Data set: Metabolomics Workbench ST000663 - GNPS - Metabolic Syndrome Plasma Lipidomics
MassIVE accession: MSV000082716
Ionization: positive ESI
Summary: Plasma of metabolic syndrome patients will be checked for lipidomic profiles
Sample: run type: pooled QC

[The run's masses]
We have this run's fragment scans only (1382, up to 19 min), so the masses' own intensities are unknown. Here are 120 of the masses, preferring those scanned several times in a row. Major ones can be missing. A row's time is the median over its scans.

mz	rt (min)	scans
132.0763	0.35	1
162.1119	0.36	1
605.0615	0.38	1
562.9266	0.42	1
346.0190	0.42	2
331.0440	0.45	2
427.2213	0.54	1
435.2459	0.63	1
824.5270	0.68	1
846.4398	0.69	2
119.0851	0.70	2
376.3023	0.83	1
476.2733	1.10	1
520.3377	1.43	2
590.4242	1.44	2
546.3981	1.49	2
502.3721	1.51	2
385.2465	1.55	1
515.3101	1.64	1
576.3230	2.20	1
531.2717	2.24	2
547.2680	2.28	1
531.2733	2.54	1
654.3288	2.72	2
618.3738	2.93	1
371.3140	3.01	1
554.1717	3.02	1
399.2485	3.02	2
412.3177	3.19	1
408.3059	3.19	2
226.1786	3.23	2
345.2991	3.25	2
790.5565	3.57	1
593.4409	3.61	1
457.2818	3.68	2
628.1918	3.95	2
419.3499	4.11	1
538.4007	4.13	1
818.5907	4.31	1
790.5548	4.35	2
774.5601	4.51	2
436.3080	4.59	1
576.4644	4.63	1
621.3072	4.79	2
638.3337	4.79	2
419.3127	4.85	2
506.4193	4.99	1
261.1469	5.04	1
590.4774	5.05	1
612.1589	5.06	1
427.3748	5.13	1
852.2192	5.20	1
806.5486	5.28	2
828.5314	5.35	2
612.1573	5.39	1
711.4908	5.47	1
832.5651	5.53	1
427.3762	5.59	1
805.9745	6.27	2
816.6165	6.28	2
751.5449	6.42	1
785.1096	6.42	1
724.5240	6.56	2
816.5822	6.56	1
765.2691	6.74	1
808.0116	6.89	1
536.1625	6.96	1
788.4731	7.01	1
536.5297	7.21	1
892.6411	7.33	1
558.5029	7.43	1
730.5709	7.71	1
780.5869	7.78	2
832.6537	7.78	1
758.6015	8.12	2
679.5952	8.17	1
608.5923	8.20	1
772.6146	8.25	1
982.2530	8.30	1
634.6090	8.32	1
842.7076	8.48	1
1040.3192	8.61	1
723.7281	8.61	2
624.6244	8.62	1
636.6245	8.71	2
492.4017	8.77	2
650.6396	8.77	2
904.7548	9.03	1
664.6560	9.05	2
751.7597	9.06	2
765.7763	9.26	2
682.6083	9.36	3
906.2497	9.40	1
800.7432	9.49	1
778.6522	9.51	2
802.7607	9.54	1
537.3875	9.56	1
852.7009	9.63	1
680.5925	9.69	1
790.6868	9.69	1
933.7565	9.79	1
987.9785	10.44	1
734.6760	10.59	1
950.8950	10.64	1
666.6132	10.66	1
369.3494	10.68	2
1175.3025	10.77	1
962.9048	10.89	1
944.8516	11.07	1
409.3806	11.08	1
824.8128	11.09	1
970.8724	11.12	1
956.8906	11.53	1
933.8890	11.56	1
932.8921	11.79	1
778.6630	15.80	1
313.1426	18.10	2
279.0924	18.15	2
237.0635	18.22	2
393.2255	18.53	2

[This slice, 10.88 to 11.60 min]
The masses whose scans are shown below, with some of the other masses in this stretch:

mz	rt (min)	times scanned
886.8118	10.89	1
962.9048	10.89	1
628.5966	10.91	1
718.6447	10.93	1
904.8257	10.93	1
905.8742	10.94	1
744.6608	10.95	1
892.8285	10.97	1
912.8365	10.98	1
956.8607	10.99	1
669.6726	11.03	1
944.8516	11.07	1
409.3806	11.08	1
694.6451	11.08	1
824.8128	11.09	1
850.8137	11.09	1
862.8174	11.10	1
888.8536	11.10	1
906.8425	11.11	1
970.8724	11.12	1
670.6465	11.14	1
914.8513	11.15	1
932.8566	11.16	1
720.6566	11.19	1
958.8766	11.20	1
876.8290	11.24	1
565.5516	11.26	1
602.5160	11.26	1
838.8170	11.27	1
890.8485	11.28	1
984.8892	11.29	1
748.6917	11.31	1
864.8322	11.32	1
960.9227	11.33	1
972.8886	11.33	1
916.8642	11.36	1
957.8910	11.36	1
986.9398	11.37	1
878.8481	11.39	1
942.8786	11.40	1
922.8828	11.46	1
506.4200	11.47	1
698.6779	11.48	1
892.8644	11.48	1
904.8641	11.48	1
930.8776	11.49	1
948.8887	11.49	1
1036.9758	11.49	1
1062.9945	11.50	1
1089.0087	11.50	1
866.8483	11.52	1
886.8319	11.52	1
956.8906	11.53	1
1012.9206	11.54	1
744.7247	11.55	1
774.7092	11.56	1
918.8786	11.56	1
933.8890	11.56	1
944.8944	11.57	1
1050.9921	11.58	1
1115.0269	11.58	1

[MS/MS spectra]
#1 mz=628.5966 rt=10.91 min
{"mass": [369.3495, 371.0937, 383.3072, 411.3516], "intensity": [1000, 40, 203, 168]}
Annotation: Tentatively CCCCCCCCCCCCCCC(=O)OC1CCC2(C)C(=CCC3C2CCC2(C)C(C(C)CCCC(C)C)CCC32)C1 or a related isomer (C42H74O2, [M+NH4]+). Likely class: Steroids and steroid derivatives.
Annotated peaks: m/z 369.3495 C27H45+

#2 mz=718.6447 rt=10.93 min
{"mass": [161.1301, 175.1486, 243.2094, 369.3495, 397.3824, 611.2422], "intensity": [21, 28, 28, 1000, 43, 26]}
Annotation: cholesteryl ester; CE 22:4; C49H80O2; [M+NH4]+.
Annotated peaks: m/z 369.3495 C27H45+; m/z 397.3824 C29H49+

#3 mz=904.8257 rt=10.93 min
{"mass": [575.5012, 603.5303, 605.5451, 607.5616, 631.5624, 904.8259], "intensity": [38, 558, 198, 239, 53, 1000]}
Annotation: Lipid: TG 54:2 (C57H106O6, [M+NH4]+).
Annotated peaks: m/z 575.5012 C37H67O4+; m/z 603.5303 C39H71O4+; m/z 605.5451 C39H73O4+; m/z 607.5616 C39H75O4+; m/z 631.5624 C41H75O4+; m/z 904.8259 C57H110NO6+ (precursor)

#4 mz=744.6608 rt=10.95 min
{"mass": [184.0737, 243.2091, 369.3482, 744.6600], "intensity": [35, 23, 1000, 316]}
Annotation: cholesteryl ester; CE 24:5; C51H82O2; [M+NH4]+.

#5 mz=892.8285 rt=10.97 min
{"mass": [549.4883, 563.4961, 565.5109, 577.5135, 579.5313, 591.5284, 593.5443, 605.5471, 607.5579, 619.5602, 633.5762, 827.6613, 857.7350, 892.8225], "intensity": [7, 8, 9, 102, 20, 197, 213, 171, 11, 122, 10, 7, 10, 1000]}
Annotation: Level 3: TG 53:1 | C56H106O6 | [M+NH4]+. Sum composition; the individual chains are not resolved.
Annotated peaks: m/z 579.5313 C37H71O4+; m/z 605.5471 C39H73O4+; m/z 633.5762 C41H77O4+; m/z 892.8225 C56H110NO6+ (precursor)

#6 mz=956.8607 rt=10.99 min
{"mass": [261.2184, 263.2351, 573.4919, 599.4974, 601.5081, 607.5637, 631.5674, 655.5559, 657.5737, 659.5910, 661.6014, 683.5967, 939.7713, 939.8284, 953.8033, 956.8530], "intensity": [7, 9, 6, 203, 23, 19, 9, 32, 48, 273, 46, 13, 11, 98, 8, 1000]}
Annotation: Level 4: C61H114NO6+.
Annotated peaks: m/z 607.5637 C39H75O4+; m/z 683.5967 C45H79O4+; m/z 956.8530 C61H114NO6+ (precursor)

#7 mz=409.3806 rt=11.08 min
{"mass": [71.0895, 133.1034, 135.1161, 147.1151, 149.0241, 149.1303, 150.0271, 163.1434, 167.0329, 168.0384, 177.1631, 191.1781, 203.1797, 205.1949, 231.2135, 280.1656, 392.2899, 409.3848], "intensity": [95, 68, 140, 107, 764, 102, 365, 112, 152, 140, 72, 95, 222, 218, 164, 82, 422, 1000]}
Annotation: Fragments with one fitting formula: 163.1434 C7H19N2O2+.

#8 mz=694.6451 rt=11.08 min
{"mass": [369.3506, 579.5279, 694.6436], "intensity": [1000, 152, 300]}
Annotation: Lipid: CE 20:2 (C47H80O2, [M+NH4]+).
Annotated peaks: m/z 369.3506 C27H45+; m/z 694.6436 C47H84NO2+ (precursor)

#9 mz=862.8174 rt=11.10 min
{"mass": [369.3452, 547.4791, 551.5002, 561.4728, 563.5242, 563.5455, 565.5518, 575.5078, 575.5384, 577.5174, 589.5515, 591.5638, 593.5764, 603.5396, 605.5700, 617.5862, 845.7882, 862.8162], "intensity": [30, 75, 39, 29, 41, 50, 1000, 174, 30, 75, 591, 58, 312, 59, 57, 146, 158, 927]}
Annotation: Ion formula C55H108NO5+; adduct and structure open. Likely class: Glycerolipids.
Annotated peaks: m/z 565.5518 C37H73O3+; m/z 577.5174 C37H69O4+; m/z 589.5515 C39H73O3+; m/z 617.5862 C41H77O3+; m/z 845.7882 C55H105O5+ loss of NH3; m/z 862.8162 C55H108NO5+ (precursor)

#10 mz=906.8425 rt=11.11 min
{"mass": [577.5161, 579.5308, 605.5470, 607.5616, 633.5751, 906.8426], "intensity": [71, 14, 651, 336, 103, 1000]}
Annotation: Level 3: TG 54:1 | C57H108O6 | [M+NH4]+.
Annotated peaks: m/z 577.5161 C37H69O4+; m/z 605.5470 C39H73O4+; m/z 607.5616 C39H75O4+; m/z 906.8426 C57H112NO6+ (precursor)

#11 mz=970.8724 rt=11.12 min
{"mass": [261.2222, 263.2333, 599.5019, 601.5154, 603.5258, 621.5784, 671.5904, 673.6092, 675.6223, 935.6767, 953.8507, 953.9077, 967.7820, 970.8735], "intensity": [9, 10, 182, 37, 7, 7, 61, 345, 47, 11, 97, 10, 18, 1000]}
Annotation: Level 3: TG 59:4 | C62H112O6 | [M+NH4]+.
Annotated peaks: m/z 599.5019 C39H67O4+; m/z 601.5154 C39H69O4+; m/z 673.6092 C44H81O4+; m/z 953.8507 C62H113O6+ loss of NH3; m/z 970.8735 C62H116NO6+ (precursor)

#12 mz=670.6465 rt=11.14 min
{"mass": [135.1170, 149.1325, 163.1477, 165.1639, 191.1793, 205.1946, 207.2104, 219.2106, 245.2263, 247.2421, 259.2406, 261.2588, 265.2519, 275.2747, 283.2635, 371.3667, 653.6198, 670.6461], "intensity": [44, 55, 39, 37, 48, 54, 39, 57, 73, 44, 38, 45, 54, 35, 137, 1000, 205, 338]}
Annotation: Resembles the [M+NH4]+ spectrum of CE 18:1 (m/z 668.6340); the precursor differs by +H2. That gives C45H80O2 ([M+NH4]+). The scaffold is a hypothesis.
Annotated peaks: m/z 135.1170 C10H15+; m/z 149.1325 C11H17+; m/z 163.1477 C12H19+; m/z 165.1639 C12H21+; m/z 191.1793 C14H23+; m/z 205.1946 C15H25+; m/z 207.2104 C15H27+; m/z 219.2106 C16H27+; m/z 245.2263 C18H29+; m/z 247.2421 C18H31+; m/z 259.2406 C19H31+; m/z 261.2588 C19H33+; m/z 371.3667 C27H47+; m/z 670.6461 C45H84NO2+ (precursor)

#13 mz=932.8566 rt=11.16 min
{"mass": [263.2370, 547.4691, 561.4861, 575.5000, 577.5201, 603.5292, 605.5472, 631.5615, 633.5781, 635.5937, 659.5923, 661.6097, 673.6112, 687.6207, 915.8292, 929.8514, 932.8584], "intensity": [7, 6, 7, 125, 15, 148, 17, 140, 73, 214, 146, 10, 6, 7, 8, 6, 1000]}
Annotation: triacylglycerol; TG 56:2; C59H110O6; [M+NH4]+.
Annotated peaks: m/z 575.5000 C37H67O4+; m/z 577.5201 C37H69O4+; m/z 605.5472 C39H73O4+; m/z 631.5615 C41H75O4+; m/z 633.5781 C41H77O4+; m/z 635.5937 C41H79O4+; m/z 659.5923 C43H79O4+; m/z 661.6097 C43H81O4+; m/z 932.8584 C59H114NO6+ (precursor)

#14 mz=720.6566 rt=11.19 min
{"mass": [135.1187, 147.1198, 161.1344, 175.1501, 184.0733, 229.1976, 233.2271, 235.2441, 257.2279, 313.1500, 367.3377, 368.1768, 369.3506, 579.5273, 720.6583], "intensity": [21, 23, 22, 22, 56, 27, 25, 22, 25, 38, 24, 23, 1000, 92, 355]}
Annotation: [M+NH4]+ of CE 22:3, C49H82O2 (rule-based lipid annotation). The chain is known only by its carbons and double bonds.
Annotated peaks: m/z 369.3506 C27H45+; m/z 720.6583 C49H86NO2+ (precursor)

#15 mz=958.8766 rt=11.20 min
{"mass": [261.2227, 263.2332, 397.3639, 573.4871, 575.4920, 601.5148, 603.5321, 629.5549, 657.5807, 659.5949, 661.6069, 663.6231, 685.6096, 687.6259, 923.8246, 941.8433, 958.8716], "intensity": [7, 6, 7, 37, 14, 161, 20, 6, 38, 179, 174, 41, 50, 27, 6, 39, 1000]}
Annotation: Ion formula C61H116NO6+; adduct and structure open. Likely class: Glycerolipids.
Annotated peaks: m/z 261.2227 C18H29O+; m/z 573.4871 C37H65O4+; m/z 601.5148 C39H69O4+; m/z 603.5321 C39H71O4+; m/z 657.5807 C43H77O4+; m/z 659.5949 C43H79O4+; m/z 663.6231 C43H83O4+; m/z 685.6096 C45H81O4+; m/z 687.6259 C45H83O4+; m/z 958.8716 C61H116NO6+ (precursor)

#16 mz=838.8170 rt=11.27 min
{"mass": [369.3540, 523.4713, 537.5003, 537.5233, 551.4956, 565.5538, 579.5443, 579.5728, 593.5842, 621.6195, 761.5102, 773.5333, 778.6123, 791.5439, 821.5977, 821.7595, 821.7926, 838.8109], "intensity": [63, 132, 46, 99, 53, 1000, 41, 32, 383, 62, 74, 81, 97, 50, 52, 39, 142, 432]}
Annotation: Ion formula probably C53H108NO5+.
Annotated peaks: m/z 369.3540 C27H45+; m/z 537.5233 C35H69O3+; m/z 565.5538 C37H73O3+; m/z 593.5842 C39H77O3+; m/z 621.6195 C41H81O3+; m/z 821.7926 C53H105O5+ loss of NH3

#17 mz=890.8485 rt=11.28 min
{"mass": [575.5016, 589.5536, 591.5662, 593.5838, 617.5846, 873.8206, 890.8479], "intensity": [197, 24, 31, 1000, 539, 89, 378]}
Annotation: Ion formula probably C57H112NO5+.
Annotated peaks: m/z 593.5838 C39H77O3+; m/z 617.5846 C41H77O3+; m/z 873.8206 C57H109O5+ loss of NH3; m/z 890.8479 C57H112NO5+ (precursor)

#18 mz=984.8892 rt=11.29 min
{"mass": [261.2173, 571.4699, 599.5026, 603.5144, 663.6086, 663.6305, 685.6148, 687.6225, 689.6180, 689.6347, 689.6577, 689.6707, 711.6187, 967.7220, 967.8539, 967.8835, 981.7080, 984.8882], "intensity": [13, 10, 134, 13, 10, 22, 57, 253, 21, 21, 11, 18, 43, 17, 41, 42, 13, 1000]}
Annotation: [M+NH4]+ of TG 60:4, C63H114O6 (rule-based lipid annotation).
Annotated peaks: m/z 599.5026 C39H67O4+; m/z 663.6305 C43H83O4+; m/z 685.6148 C45H81O4+; m/z 687.6225 C45H83O4+; m/z 984.8882 C63H118NO6+ (precursor)

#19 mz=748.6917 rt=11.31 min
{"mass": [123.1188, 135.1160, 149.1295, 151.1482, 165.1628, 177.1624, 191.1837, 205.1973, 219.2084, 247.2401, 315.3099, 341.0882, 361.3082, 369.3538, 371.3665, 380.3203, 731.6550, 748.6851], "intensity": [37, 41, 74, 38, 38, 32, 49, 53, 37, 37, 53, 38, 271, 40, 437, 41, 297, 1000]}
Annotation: Fragments with one fitting formula: 151.1482 C11H19+.

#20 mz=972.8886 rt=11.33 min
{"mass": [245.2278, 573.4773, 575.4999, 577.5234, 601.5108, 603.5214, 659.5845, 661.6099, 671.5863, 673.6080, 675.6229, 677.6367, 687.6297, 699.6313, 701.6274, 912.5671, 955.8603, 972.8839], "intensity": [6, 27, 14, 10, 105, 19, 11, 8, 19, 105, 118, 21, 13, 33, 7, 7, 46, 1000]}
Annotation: Formula only (level 4): ion C62H118NO6+; adduct uncertain.
Annotated peaks: m/z 245.2278 C18H29+; m/z 575.4999 C37H67O4+; m/z 577.5234 C37H69O4+; m/z 661.6099 C43H81O4+; m/z 673.6080 C44H81O4+; m/z 675.6229 C44H83O4+; m/z 687.6297 C45H83O4+; m/z 699.6313 C46H83O4+; m/z 955.8603 C62H115O6+ loss of NH3; m/z 972.8839 C62H118NO6+ (precursor)

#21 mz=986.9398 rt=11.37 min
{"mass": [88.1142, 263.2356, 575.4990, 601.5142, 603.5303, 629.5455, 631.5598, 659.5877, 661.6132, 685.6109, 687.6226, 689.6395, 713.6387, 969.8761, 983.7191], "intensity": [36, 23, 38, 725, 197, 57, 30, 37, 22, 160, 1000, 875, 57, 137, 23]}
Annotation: Ion formula probably C64H124NO5+. This ion alone may not settle the call.
Annotated peaks: m/z 603.5303 C39H71O4+; m/z 687.6226 C45H83O4+; m/z 689.6395 C45H85O4+

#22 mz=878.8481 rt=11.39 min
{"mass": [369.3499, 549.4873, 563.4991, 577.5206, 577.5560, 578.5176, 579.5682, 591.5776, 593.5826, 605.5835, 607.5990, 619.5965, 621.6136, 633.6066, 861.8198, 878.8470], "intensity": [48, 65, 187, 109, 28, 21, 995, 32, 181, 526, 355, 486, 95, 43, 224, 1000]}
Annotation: Likely formula C56H108O5 ([M+NH4]+, ion C56H112NO5+). Likely class: Glycerolipids.
Annotated peaks: m/z 369.3499 C27H45+; m/z 579.5682 C38H75O3+; m/z 593.5826 C39H77O3+; m/z 605.5835 C40H77O3+; m/z 607.5990 C40H79O3+; m/z 621.6136 C41H81O3+; m/z 861.8198 C56H109O5+ loss of NH3; m/z 878.8470 C56H112NO5+ (precursor)

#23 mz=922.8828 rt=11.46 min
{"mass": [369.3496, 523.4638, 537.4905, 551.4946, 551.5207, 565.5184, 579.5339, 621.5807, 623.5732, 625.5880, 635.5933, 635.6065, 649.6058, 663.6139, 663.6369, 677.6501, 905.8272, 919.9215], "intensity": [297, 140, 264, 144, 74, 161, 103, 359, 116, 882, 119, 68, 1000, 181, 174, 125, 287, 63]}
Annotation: Ion formula probably C58H116NO6+. This scan alone may not settle the call.

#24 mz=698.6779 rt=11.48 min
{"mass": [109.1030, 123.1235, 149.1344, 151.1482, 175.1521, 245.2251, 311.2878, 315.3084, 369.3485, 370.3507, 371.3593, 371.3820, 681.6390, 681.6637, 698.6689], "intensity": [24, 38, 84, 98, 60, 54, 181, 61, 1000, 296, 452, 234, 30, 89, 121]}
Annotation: cholesteryl ester; CE 20:0; C47H84O2; [M+NH4]+.
Annotated peaks: m/z 151.1482 C11H19+; m/z 245.2251 C18H29+; m/z 369.3485 C27H45+

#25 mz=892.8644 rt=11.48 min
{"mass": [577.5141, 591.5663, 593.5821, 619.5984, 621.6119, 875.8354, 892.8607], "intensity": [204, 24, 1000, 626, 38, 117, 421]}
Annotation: Ion formula probably C57H114NO5+.
Annotated peaks: m/z 593.5821 C39H77O3+; m/z 619.5984 C41H79O3+; m/z 875.8354 C57H111O5+ loss of NH3; m/z 892.8607 C57H114NO5+ (precursor)

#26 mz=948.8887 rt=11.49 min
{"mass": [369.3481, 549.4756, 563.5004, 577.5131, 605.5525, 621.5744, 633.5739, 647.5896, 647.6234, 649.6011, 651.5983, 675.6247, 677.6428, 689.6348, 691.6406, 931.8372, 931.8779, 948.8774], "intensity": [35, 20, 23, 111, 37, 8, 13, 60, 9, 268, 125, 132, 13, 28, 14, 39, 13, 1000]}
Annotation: Ion formula C60H118NO6+; adduct and structure open. Likely class: Glycerolipids.
Annotated peaks: m/z 563.5004 C36H67O4+; m/z 605.5525 C39H73O4+; m/z 675.6247 C44H83O4+; m/z 677.6428 C44H85O4+

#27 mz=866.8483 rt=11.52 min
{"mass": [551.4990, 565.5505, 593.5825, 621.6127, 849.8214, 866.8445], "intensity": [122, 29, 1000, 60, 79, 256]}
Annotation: Ion formula probably C55H112NO5+.
Annotated peaks: m/z 593.5825 C39H77O3+; m/z 621.6127 C41H81O3+; m/z 849.8214 C55H109O5+ loss of NH3; m/z 866.8445 C55H112NO5+ (precursor)

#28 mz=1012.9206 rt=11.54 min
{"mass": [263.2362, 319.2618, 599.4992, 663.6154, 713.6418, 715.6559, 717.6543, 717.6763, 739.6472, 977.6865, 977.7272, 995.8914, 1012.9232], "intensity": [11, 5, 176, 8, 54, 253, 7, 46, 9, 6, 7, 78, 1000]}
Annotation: Level 3: TG 62:4 | C65H118O6 | [M+NH4]+. Only the total of carbons and double bonds is known.
Annotated peaks: m/z 263.2362 C18H31O+; m/z 599.4992 C39H67O4+; m/z 713.6418 C47H85O4+; m/z 715.6559 C47H87O4+; m/z 717.6763 C47H89O4+; m/z 995.8914 C65H119O6+ loss of NH3; m/z 1012.9232 C65H122NO6+ (precursor)

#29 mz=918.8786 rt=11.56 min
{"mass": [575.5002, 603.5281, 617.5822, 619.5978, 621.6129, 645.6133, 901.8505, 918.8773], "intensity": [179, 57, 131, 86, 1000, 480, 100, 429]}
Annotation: Ion formula probably C59H116NO5+.
Annotated peaks: m/z 617.5822 C41H77O3+; m/z 619.5978 C41H79O3+; m/z 621.6129 C41H81O3+; m/z 645.6133 C43H81O3+; m/z 901.8505 C59H113O5+ loss of NH3; m/z 918.8773 C59H116NO5+ (precursor)

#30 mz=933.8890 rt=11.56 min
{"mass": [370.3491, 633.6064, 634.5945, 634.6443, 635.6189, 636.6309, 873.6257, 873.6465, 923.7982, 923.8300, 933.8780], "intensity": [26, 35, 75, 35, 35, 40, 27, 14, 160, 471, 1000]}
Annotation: Ion formula probably C59H117N2O5+. This ion alone may not settle the call.

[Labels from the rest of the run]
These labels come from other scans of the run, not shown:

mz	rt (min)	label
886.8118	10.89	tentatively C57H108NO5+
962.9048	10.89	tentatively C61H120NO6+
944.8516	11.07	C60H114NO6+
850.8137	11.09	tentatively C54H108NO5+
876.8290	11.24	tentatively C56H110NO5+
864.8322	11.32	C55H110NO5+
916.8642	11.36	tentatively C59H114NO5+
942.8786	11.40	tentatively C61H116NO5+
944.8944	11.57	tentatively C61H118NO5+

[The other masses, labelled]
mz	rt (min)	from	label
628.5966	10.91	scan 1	tentatively CCCCCCCCCCCCCCC(=O)OC1CCC2(C)C(=CCC3C2CCC2(C)C(C(C)CCCC(C)C)CCC32)C1 or an isomer, C42H74O2 [M+NH4]+
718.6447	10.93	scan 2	CE 22:4, C49H80O2 [M+NH4]+
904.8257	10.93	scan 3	TG 54:2, C57H106O6 [M+NH4]+
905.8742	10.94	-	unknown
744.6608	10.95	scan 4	CE 24:5, C51H82O2 [M+NH4]+
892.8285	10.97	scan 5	TG 53:1, C56H106O6 [M+NH4]+
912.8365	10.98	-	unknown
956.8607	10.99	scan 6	C61H114NO6+
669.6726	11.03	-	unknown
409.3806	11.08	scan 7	unknown
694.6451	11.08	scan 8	CE 20:2, C47H80O2 [M+NH4]+
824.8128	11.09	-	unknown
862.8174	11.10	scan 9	C55H108NO5+
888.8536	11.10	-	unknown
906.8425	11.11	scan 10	TG 54:1, C57H108O6 [M+NH4]+
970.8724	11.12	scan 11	TG 59:4, C62H112O6 [M+NH4]+
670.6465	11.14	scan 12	probably C45H80O2 [M+NH4]+
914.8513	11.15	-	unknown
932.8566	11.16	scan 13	TG 56:2, C59H110O6 [M+NH4]+
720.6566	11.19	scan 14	CE 22:3, C49H82O2 [M+NH4]+
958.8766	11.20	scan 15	C61H116NO6+
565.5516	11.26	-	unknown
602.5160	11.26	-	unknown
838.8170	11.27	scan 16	tentatively C53H108NO5+
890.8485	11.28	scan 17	tentatively C57H112NO5+
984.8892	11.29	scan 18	TG 60:4, C63H114O6 [M+NH4]+
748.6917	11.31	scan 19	unknown
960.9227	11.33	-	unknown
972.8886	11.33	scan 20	C62H118NO6+
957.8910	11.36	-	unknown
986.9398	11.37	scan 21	tentatively C64H124NO5+
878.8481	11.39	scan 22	probably C56H108O5 [M+NH4]+
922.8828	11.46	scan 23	tentatively C58H116NO6+
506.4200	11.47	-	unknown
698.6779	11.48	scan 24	CE 20:0, C47H84O2 [M+NH4]+
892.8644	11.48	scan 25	tentatively C57H114NO5+
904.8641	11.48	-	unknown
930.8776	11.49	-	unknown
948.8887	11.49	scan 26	C60H118NO6+
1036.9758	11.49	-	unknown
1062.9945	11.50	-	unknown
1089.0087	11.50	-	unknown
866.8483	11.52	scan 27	tentatively C55H112NO5+
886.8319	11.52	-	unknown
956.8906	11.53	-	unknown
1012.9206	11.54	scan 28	TG 62:4, C65H118O6 [M+NH4]+
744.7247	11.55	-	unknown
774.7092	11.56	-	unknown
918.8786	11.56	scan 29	tentatively C59H116NO5+
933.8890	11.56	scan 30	tentatively C59H117N2O5+
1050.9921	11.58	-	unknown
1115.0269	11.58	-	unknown